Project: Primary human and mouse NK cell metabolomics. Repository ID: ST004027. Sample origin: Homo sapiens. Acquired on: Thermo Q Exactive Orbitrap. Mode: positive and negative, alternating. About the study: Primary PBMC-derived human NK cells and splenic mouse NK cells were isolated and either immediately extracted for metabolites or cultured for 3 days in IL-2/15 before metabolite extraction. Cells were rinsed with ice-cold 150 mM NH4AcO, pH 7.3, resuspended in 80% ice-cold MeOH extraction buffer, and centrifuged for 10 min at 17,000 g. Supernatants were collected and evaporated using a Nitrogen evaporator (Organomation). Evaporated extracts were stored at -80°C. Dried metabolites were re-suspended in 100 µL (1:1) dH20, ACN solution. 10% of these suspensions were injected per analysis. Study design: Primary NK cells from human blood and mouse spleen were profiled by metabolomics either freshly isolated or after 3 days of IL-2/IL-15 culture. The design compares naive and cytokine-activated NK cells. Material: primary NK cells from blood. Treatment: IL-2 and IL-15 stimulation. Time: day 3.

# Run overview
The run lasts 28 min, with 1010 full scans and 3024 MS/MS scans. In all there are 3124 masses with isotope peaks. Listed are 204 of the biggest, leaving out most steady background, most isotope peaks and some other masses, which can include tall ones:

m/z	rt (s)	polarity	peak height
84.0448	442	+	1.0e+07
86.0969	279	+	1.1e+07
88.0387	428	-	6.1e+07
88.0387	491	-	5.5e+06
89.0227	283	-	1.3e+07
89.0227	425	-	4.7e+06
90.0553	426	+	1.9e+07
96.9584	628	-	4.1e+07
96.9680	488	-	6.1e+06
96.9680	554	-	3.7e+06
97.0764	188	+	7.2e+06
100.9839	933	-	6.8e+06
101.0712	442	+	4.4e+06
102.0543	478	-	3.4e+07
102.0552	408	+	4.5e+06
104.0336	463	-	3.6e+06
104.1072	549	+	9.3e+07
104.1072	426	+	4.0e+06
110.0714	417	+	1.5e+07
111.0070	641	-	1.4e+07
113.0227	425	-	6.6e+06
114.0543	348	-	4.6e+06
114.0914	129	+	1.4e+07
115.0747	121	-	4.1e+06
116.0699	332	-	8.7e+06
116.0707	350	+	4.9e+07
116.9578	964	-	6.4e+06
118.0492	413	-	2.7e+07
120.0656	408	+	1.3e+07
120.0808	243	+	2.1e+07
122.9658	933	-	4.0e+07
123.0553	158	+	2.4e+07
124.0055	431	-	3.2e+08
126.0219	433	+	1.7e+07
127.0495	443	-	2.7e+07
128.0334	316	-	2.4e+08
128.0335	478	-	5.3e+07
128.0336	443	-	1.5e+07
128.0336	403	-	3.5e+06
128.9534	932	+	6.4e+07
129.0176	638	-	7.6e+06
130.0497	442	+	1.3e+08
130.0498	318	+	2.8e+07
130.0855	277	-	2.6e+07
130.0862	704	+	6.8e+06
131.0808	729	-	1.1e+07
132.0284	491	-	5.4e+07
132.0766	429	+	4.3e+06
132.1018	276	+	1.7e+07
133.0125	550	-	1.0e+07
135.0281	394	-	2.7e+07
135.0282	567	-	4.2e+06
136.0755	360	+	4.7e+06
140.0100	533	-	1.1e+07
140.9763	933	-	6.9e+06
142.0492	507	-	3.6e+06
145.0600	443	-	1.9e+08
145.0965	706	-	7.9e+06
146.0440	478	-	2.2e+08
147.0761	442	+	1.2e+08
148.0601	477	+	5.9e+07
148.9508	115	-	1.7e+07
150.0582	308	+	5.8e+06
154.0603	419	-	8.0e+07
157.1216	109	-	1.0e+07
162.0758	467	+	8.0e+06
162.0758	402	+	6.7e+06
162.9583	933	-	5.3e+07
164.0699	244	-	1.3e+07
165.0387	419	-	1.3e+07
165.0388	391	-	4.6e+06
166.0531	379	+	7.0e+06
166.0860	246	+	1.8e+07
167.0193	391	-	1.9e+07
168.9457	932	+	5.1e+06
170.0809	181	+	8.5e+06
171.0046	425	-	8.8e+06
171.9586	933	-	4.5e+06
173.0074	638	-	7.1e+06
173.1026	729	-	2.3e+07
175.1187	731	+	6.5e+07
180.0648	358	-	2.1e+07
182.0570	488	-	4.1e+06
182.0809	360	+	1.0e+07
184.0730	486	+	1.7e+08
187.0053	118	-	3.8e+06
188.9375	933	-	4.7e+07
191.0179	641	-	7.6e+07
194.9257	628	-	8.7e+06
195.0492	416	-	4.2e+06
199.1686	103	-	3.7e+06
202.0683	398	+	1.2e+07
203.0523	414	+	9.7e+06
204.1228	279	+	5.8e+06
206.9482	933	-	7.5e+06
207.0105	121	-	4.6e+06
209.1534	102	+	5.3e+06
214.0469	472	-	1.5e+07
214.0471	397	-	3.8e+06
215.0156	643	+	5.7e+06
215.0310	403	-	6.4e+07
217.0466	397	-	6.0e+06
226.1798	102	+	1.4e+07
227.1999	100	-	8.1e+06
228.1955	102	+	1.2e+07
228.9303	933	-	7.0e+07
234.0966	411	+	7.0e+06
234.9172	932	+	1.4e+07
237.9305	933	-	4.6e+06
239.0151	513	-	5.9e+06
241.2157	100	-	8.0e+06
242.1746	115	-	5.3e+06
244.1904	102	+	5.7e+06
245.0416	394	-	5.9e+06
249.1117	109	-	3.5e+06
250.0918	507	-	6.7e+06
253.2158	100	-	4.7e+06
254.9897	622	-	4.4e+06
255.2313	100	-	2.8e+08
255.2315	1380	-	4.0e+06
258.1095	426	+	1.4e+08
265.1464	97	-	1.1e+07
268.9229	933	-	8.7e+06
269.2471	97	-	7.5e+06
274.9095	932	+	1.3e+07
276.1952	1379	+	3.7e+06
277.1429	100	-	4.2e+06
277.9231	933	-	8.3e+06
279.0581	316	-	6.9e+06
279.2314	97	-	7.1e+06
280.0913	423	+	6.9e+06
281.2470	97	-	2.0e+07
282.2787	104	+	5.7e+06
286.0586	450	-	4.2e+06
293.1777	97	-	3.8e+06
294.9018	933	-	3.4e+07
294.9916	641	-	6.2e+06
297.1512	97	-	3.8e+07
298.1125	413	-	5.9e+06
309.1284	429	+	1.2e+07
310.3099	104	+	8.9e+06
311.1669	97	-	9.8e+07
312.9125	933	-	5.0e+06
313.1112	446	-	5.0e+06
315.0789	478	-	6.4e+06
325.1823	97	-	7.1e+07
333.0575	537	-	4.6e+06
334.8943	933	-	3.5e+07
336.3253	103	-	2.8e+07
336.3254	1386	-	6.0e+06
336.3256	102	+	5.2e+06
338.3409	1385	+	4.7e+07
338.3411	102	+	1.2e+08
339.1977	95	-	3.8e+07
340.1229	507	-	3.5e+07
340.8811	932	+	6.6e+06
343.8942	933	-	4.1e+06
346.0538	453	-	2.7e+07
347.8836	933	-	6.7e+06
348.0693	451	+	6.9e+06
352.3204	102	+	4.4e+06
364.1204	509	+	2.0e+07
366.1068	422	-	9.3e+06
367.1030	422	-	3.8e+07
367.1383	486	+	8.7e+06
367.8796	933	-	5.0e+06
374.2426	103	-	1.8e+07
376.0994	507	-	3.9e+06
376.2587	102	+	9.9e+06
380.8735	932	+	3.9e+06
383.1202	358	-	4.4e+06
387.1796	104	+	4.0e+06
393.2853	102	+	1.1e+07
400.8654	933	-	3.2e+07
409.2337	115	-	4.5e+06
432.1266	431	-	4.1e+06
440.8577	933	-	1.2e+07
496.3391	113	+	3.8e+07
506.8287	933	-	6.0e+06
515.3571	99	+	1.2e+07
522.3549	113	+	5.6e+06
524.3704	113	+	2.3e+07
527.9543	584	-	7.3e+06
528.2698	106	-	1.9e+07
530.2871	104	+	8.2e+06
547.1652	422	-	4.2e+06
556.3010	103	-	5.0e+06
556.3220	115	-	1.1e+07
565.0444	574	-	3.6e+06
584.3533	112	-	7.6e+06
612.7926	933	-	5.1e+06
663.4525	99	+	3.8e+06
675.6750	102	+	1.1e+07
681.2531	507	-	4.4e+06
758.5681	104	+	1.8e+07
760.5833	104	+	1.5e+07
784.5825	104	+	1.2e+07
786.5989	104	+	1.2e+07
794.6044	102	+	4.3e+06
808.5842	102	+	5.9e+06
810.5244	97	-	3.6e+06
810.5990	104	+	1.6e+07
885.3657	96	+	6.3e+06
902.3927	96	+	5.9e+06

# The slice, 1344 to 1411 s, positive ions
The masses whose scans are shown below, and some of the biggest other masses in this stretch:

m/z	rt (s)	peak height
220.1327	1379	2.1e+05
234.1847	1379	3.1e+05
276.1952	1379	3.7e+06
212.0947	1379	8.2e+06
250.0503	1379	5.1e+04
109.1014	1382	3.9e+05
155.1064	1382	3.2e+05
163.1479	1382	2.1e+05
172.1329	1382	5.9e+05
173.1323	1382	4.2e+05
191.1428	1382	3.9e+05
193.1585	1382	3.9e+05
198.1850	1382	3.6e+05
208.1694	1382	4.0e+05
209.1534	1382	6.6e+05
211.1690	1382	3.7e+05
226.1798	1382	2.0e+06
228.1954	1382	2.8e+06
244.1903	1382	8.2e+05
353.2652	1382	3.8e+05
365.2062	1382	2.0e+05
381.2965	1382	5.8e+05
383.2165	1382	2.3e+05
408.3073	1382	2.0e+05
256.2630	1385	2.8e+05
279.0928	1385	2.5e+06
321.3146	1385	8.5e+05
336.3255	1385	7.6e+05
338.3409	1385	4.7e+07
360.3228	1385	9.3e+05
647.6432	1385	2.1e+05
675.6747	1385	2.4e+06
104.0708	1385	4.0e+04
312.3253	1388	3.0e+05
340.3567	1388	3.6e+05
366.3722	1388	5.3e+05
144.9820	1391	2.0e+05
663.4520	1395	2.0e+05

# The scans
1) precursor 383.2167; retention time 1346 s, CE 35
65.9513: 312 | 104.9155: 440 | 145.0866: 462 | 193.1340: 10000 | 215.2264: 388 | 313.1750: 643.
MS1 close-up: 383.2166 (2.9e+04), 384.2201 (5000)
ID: Formula candidates: C19H31N2O6+ 0.31. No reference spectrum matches.

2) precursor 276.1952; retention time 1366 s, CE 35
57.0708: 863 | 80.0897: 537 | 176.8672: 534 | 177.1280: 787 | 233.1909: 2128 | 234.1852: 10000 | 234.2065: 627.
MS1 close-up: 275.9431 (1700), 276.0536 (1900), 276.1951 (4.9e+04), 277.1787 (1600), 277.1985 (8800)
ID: Ion formula C17H26NO2+; adduct and structure open. Confidence 0.99.
Assigned peaks:
  57.0708 C4H9+
  177.1280 C12H17O+ loss of C5H9NO
  233.1909 C16H25O+ loss of HNCO
  234.1852 C15H24NO+ loss of C2H2O

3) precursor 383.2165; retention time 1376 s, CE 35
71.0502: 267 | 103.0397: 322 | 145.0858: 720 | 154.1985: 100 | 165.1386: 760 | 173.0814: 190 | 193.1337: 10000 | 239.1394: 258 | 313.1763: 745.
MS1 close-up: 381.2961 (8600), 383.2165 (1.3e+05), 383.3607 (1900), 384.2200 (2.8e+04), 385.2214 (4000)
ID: Formula candidates: C19H31N2O6+ 0.57. Top candidate: [M+H]+ of C19H30N2O6. Under C19H31N2O6+: assigned product ions: 313.1763 C15H25N2O5+, 193.1337 C11H17N2O+, 165.1386 C10H17N2+, 145.0858 C7H13O3+. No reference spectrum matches.

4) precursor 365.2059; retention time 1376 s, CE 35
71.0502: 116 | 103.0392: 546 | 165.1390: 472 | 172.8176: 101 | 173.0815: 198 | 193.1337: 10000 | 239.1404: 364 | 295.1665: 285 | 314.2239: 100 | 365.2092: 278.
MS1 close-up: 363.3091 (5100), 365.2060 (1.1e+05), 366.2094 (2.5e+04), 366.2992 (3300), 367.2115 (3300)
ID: Formula candidates: C19H29N2O5+ 0.66. Top candidate: [M+H]+ of C19H28N2O5. Under C19H29N2O5+: assigned ions: 193.1337 C11H17N2O+, 165.1390 C10H17N2+, 103.0392 C4H7O3+. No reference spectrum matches.

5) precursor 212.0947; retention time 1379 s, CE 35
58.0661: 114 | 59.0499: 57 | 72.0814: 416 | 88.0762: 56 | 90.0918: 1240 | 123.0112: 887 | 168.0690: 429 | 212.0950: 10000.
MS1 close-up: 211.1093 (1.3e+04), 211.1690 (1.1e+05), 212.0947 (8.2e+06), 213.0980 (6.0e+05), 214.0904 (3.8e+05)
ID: Ion formula C7H18NO4S+; adduct and structure open. Confidence 1.00.
Assigned peaks:
  58.0661 C3H8N+ loss of C4H10O4S
  59.0499 C3H7O+ loss of C4H11NO3S
  72.0814 C4H10N+ loss of C3H8O4S
  88.0762 C4H10NO+ loss of C3H8O3S
  90.0918 C4H12NO+ loss of C3H6O3S
  123.0112 C3H7O3S+ loss of C4H11NO
  168.0690 C5H14NO3S+ loss of C2H4O
  212.0950 C7H18NO4S+ precursor

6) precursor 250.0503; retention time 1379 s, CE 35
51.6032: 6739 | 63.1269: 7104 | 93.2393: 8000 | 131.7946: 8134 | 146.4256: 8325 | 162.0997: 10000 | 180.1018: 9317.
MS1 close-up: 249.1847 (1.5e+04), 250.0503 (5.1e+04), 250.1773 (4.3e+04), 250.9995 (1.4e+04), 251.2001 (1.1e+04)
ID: Ion formula C7H17KNO4S+; adduct and structure open. This ion alone may not settle the call. Much of the strong signal is not assigned to this ion.

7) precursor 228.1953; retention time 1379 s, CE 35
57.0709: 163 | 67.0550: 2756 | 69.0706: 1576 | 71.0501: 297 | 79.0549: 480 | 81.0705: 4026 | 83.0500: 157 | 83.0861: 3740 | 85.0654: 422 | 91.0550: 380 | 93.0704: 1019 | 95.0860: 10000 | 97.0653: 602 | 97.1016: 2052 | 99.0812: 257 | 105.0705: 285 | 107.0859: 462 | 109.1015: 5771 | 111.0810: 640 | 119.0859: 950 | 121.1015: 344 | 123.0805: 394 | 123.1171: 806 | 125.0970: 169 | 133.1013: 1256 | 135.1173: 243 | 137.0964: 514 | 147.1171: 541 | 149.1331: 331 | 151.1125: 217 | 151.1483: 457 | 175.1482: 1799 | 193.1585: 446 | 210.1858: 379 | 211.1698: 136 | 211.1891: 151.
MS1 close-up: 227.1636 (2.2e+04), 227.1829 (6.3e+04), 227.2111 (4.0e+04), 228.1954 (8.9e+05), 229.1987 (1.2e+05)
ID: Ion formula C13H26NO2+; adduct and structure open. Confidence 1.00.
Assigned peaks:
  67.0550 C5H7+ loss of C8H19NO2
  69.0706 C5H9+ loss of C8H17NO2
  79.0549 C6H7+
  81.0705 C6H9+ loss of C7H17NO2
  83.0861 C6H11+ loss of C7H15NO2
  85.0654 C5H9O+ loss of C8H17NO
  93.0704 C7H9+
  95.0860 C7H11+ loss of C6H15NO2
  97.0653 C6H9O+ loss of C7H17NO
  97.1016 C7H13+ loss of C6H13NO2
  107.0859 C8H11+
  109.1015 C8H13+ loss of C5H13NO2
  111.0810 C7H11O+ loss of C6H15NO
  119.0859 C9H11+
  123.1171 C9H15+ loss of C4H11NO2
  133.1013 C10H13+
  147.1171 C11H15+
  151.1483 C11H19+ loss of C2H7NO2
  175.1482 C13H19+ loss of 2 H2O + NH3
  193.1585 C13H21O+ loss of H2O + NH3

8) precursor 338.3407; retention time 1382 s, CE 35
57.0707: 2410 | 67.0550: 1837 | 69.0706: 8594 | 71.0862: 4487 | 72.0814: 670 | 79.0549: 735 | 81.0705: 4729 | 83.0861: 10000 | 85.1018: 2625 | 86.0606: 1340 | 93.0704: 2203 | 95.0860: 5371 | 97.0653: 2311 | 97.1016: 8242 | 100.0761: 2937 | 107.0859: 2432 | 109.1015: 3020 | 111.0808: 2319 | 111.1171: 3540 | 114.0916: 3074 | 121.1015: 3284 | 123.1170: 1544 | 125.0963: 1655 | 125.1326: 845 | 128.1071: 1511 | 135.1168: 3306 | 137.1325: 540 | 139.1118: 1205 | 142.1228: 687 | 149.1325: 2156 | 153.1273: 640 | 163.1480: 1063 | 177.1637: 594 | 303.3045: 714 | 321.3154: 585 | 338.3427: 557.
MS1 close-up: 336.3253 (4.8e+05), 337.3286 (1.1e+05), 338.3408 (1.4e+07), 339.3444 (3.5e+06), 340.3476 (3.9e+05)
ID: Ion formula C22H44NO+; adduct and structure open. Confidence 1.00.
Assigned peaks:
  57.0707 C4H9+
  67.0550 C5H7+
  69.0706 C5H9+
  71.0862 C5H11+
  72.0814 C4H10N+
  79.0549 C6H7+
  81.0705 C6H9+
  83.0861 C6H11+
  85.1018 C6H13+
  86.0606 C4H8NO+
  93.0704 C7H9+
  95.0860 C7H11+
  97.0653 C6H9O+
  97.1016 C7H13+
  100.0761 C5H10NO+
  107.0859 C8H11+
  109.1015 C8H13+
  111.0808 C7H11O+
  111.1171 C8H15+
  114.0916 C6H12NO+
  121.1015 C9H13+
  123.1170 C9H15+
  125.0963 C8H13O+
  125.1326 C9H17+
  128.1071 C7H14NO+
  135.1168 C10H15+
  137.1325 C10H17+
  139.1118 C9H15O+ loss of C13H29N
  142.1228 C8H16NO+ loss of C14H28
  149.1325 C11H17+
  153.1273 C10H17O+ loss of C12H27N
  163.1480 C12H19+
  177.1637 C13H21+
  303.3045 C22H39+ loss of H2O + NH3
  321.3154 C22H41O+ loss of NH3
  338.3427 C22H44NO+ precursor

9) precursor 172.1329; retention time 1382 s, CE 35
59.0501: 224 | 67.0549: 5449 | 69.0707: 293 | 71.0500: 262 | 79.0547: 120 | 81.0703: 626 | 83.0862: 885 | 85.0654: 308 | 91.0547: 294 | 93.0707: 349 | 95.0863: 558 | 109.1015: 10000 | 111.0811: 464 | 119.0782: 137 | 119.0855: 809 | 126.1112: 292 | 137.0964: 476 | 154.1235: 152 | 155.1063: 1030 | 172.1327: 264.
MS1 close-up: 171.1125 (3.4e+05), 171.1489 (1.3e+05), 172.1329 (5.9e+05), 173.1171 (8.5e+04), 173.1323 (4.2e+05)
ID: Ion formula C9H18NO2+; adduct and structure open. Confidence 1.00.
Assigned peaks:
  67.0549 C5H7+ loss of C4H11NO2
  81.0703 C6H9+ loss of C3H9NO2
  83.0862 C6H11+ loss of C3H7NO2
  95.0863 C7H11+ loss of C2H7NO2
  109.1015 C8H13+ loss of CH5NO2
  111.0811 C7H11O+ loss of C2H7NO
  119.0855 C9H11+ loss of 2 H2O + NH3
  137.0964 C9H13O+ loss of H2O + NH3
  155.1063 C9H15O2+ loss of NH3
  172.1327 C9H18NO2+ precursor

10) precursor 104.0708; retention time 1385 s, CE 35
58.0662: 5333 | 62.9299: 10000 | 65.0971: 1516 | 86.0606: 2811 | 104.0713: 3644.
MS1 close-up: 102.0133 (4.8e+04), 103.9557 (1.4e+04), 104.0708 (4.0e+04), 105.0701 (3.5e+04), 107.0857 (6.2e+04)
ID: Best ion formula, uncertain: C4H10NO2+.

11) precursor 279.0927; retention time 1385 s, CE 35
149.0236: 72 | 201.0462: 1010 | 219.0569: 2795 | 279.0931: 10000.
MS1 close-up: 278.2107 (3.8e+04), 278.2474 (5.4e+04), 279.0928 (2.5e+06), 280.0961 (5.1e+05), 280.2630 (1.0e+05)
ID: Best ion formula, uncertain: C18H16OP+.

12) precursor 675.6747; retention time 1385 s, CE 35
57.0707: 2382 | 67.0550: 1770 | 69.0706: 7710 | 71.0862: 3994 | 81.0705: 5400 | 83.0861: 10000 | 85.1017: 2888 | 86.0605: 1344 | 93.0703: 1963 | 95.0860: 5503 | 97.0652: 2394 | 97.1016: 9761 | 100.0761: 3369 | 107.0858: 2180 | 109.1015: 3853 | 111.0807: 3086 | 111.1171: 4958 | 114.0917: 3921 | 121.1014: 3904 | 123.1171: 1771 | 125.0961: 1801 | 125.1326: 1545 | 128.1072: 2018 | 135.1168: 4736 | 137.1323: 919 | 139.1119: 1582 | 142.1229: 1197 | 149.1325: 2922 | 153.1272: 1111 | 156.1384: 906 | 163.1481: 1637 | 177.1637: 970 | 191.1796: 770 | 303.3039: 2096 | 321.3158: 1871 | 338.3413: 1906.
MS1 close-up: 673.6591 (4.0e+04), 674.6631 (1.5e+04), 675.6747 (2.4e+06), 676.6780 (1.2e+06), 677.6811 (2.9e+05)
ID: Comes out with scan 8, and together they fit one molecule, C22H43NO, as [M+H]+ there and [2M+H]+ here. So this ion is probably C44H87N2O2+.
Assigned peaks:
  57.0707 C4H9+
  67.0550 C5H7+
  69.0706 C5H9+
  71.0862 C5H11+
  81.0705 C6H9+
  83.0861 C6H11+
  85.1017 C6H13+
  86.0605 C4H8NO+
  93.0703 C7H9+
  95.0860 C7H11+
  97.0652 C6H9O+
  97.1016 C7H13+
  100.0761 C5H10NO+
  107.0858 C8H11+
  109.1015 C8H13+
  111.0807 C7H11O+
  111.1171 C8H15+
  114.0917 C6H12NO+
  121.1014 C9H13+
  123.1171 C9H15+
  125.0961 C8H13O+
  125.1326 C9H17+
  128.1072 C7H14NO+
  135.1168 C10H15+
  137.1323 C10H17+
  139.1119 C9H15O+
  142.1229 C8H16NO+
  149.1325 C11H17+
  153.1272 C10H17O+
  156.1384 C9H18NO+
  163.1481 C12H19+
  177.1637 C13H21+
  191.1796 C14H23+
  321.3158 C22H41O+
  338.3413 C22H44NO+

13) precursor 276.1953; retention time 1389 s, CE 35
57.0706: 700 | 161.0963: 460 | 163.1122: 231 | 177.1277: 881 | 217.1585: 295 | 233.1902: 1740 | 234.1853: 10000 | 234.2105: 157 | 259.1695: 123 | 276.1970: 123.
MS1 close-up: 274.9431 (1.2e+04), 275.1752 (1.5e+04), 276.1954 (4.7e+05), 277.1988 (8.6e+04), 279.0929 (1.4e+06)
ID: Ion formula C17H26NO2+; adduct and structure open. Confidence 0.99.
Assigned peaks:
  57.0706 C4H9+
  161.0963 C11H13O+ loss of C6H13NO
  177.1277 C12H17O+ loss of C5H9NO
  233.1902 C16H25O+ loss of HNCO
  234.1853 C15H24NO+ loss of C2H2O
  276.1970 C17H26NO2+ precursor

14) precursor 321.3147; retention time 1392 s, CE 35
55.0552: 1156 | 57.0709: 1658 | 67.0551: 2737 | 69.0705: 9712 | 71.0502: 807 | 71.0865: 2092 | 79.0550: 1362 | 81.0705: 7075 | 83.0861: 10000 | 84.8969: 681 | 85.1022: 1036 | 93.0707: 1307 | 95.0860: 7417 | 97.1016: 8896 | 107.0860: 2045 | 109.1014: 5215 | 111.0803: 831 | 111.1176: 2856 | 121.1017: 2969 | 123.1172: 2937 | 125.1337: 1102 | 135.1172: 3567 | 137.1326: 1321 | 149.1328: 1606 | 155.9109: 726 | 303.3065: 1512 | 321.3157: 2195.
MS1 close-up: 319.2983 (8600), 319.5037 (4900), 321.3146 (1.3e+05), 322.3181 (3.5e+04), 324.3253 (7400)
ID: Appears at about the same time as scan 8, and together they fit one molecule, C22H43NO, as [M+H]+ there and [M+H-NH3]+ here. That would make the ion C22H41O+.
Assigned peaks:
  55.0552 C4H7+
  57.0709 C4H9+
  67.0551 C5H7+
  69.0705 C5H9+
  71.0502 C4H7O+
  71.0865 C5H11+
  79.0550 C6H7+
  81.0705 C6H9+
  83.0861 C6H11+
  85.1022 C6H13+
  93.0707 C7H9+
  95.0860 C7H11+
  97.1016 C7H13+
  107.0860 C8H11+
  109.1014 C8H13+
  111.0803 C7H11O+
  111.1176 C8H15+
  121.1017 C9H13+
  123.1172 C9H15+ loss of C13H26O
  125.1337 C9H17+ loss of C13H24O
  135.1172 C10H15+ loss of C12H26O
  137.1326 C10H17+ loss of C12H24O
  149.1328 C11H17+ loss of C11H24O
  303.3065 C22H39+ loss of H2O
  321.3157 C22H41O+ precursor

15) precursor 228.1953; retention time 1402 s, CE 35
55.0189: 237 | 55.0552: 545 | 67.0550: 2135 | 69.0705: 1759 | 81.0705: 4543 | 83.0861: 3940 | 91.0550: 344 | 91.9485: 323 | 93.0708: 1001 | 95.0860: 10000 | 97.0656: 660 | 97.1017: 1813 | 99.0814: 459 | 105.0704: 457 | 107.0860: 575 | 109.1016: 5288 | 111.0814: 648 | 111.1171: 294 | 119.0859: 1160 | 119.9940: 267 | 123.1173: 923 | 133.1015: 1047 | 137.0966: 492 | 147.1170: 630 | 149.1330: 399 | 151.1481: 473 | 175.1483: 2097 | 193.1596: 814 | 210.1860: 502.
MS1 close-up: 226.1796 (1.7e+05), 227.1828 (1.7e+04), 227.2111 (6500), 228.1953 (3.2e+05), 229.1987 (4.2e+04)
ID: Ion formula C13H26NO2+; adduct and structure open. Confidence 1.00.
Assigned peaks:
  55.0552 C4H7+ loss of C9H19NO2
  67.0550 C5H7+ loss of C8H19NO2
  69.0705 C5H9+ loss of C8H17NO2
  81.0705 C6H9+ loss of C7H17NO2
  83.0861 C6H11+ loss of C7H15NO2
  93.0708 C7H9+
  95.0860 C7H11+ loss of C6H15NO2
  97.0656 C6H9O+ loss of C7H17NO
  97.1017 C7H13+ loss of C6H13NO2
  99.0814 C6H11O+ loss of C7H15NO
  105.0704 C8H9+
  107.0860 C8H11+
  109.1016 C8H13+ loss of C5H13NO2
  111.0814 C7H11O+ loss of C6H15NO
  119.0859 C9H11+
  123.1173 C9H15+ loss of C4H11NO2
  133.1015 C10H13+
  147.1170 C11H15+
  151.1481 C11H19+ loss of C2H7NO2
  175.1483 C13H19+ loss of 2 H2O + NH3
  193.1596 C13H21O+ loss of H2O + NH3
  210.1860 C13H24NO+ loss of H2O

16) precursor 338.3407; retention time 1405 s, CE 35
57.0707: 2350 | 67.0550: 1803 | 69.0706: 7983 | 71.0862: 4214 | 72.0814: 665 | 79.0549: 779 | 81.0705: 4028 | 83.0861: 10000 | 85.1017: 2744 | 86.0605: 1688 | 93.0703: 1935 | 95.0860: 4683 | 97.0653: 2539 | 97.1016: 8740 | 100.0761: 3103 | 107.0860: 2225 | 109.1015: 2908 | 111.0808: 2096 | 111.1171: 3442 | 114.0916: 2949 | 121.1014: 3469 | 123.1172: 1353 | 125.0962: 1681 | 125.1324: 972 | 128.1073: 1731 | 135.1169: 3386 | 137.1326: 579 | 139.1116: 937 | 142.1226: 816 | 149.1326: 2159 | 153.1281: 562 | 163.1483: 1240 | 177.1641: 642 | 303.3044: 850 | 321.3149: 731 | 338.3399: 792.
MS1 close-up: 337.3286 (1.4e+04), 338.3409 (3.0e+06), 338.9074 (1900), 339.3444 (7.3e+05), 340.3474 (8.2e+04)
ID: C22H44NO+; most likely C22H43NO as [M+H]+. No structure assigned. Confidence 0.95. Likely class: Fatty Acyls.
Assigned peaks:
  57.0707 C4H9+
  67.0550 C5H7+
  69.0706 C5H9+
  71.0862 C5H11+
  72.0814 C4H10N+
  79.0549 C6H7+
  81.0705 C6H9+
  83.0861 C6H11+
  85.1017 C6H13+
  86.0605 C4H8NO+
  93.0703 C7H9+
  95.0860 C7H11+
  97.0653 C6H9O+
  97.1016 C7H13+
  100.0761 C5H10NO+
  107.0860 C8H11+
  109.1015 C8H13+
  111.0808 C7H11O+
  111.1171 C8H15+
  114.0916 C6H12NO+
  121.1014 C9H13+
  123.1172 C9H15+
  125.0962 C8H13O+
  125.1324 C9H17+
  128.1073 C7H14NO+
  135.1169 C10H15+
  137.1326 C10H17+
  139.1116 C9H15O+ loss of C13H29N
  142.1226 C8H16NO+ loss of C14H28
  149.1326 C11H17+
  153.1281 C10H17O+ loss of C12H27N
  163.1483 C12H19+
  177.1641 C13H21+
  303.3044 C22H39+ loss of H2O + NH3
  321.3149 C22H41O+ loss of NH3
  338.3399 C22H44NO+ precursor

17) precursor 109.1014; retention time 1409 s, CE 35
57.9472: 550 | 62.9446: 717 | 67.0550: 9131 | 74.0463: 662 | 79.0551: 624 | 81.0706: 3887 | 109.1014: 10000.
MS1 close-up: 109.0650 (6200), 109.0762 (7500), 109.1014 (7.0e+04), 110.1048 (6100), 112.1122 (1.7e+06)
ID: Comes out with scan 16, whose fragments include this mass, so it may be a piece broken off in the ion source. From this scan alone: Ion formula C8H13+; adduct and structure open. Confidence 0.96.
Assigned peaks:
  67.0550 C5H7+ loss of C3H6
  79.0551 C6H7+ loss of C2H6
  81.0706 C6H9+ loss of C2H4
  109.1014 C8H13+ precursor

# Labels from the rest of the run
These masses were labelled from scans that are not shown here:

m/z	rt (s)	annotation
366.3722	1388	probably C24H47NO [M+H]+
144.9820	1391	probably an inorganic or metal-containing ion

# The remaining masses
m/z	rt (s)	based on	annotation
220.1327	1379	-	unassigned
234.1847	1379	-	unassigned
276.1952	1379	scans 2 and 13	C17H26NO2+
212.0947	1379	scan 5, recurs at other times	C7H18NO4S+ (perhaps background, or a peak's tail)
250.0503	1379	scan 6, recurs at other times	probably C7H17KNO4S+ (the spectrum may be mixed) (perhaps background, or a peak's tail)
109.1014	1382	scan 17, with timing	C8H13+, probably an in-source fragment of the molecule that gives 338.3409 (C22H43NO)
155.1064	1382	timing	probably an in-source fragment of the molecule that gives 172.1329 (C9H18NO2+)
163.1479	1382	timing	probably an in-source fragment of the molecule that gives 338.3409 (C22H43NO)
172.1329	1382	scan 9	C9H18NO2+
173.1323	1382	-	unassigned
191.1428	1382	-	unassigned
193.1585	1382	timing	probably [M+H-H2O]+ of the molecule that gives 228.1954 (C13H22O2)
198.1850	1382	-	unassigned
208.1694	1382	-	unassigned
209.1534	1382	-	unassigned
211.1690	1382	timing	probably [M+H]+ of the molecule that gives 228.1954 (C13H22O2)
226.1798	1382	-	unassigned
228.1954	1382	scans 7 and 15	C13H26NO2+, which with 211.1690 and 193.1585 fits [M+NH4]+ of C13H22O2
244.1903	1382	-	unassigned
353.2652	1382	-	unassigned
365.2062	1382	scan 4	unassigned
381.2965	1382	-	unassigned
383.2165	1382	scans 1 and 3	unassigned
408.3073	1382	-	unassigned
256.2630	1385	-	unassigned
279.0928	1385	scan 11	tentatively C18H16OP+
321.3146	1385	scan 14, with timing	probably [M+H-NH3]+ of the molecule that gives 338.3409 (C22H43NO)
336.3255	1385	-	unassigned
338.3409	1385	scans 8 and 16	probably C22H43NO [M+H]+
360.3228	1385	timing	probably [M+Na]+ of the molecule that gives 338.3409 (C22H43NO)
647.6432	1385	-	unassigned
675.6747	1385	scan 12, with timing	probably [2M+H]+ of the molecule that gives 338.3409 (C22H43NO)
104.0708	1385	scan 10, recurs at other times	tentatively C4H10NO2+ (perhaps background, or a peak's tail)
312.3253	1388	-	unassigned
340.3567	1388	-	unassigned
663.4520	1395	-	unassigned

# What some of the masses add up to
- At 1382 s, 3 masses probably come from one molecule, C13H22O2: 228.1954 [M+NH4]+, 211.1690 [M+H]+ and 193.1585 [M+H-H2O]+.
- At 1385 s, 6 masses probably come from one molecule, C22H43NO: 338.3409 [M+H]+, 360.3228 [M+Na]+, 675.6747 [2M+H]+, 321.3146 [M+H-NH3]+, 109.1014 fragment and 163.1479 fragment.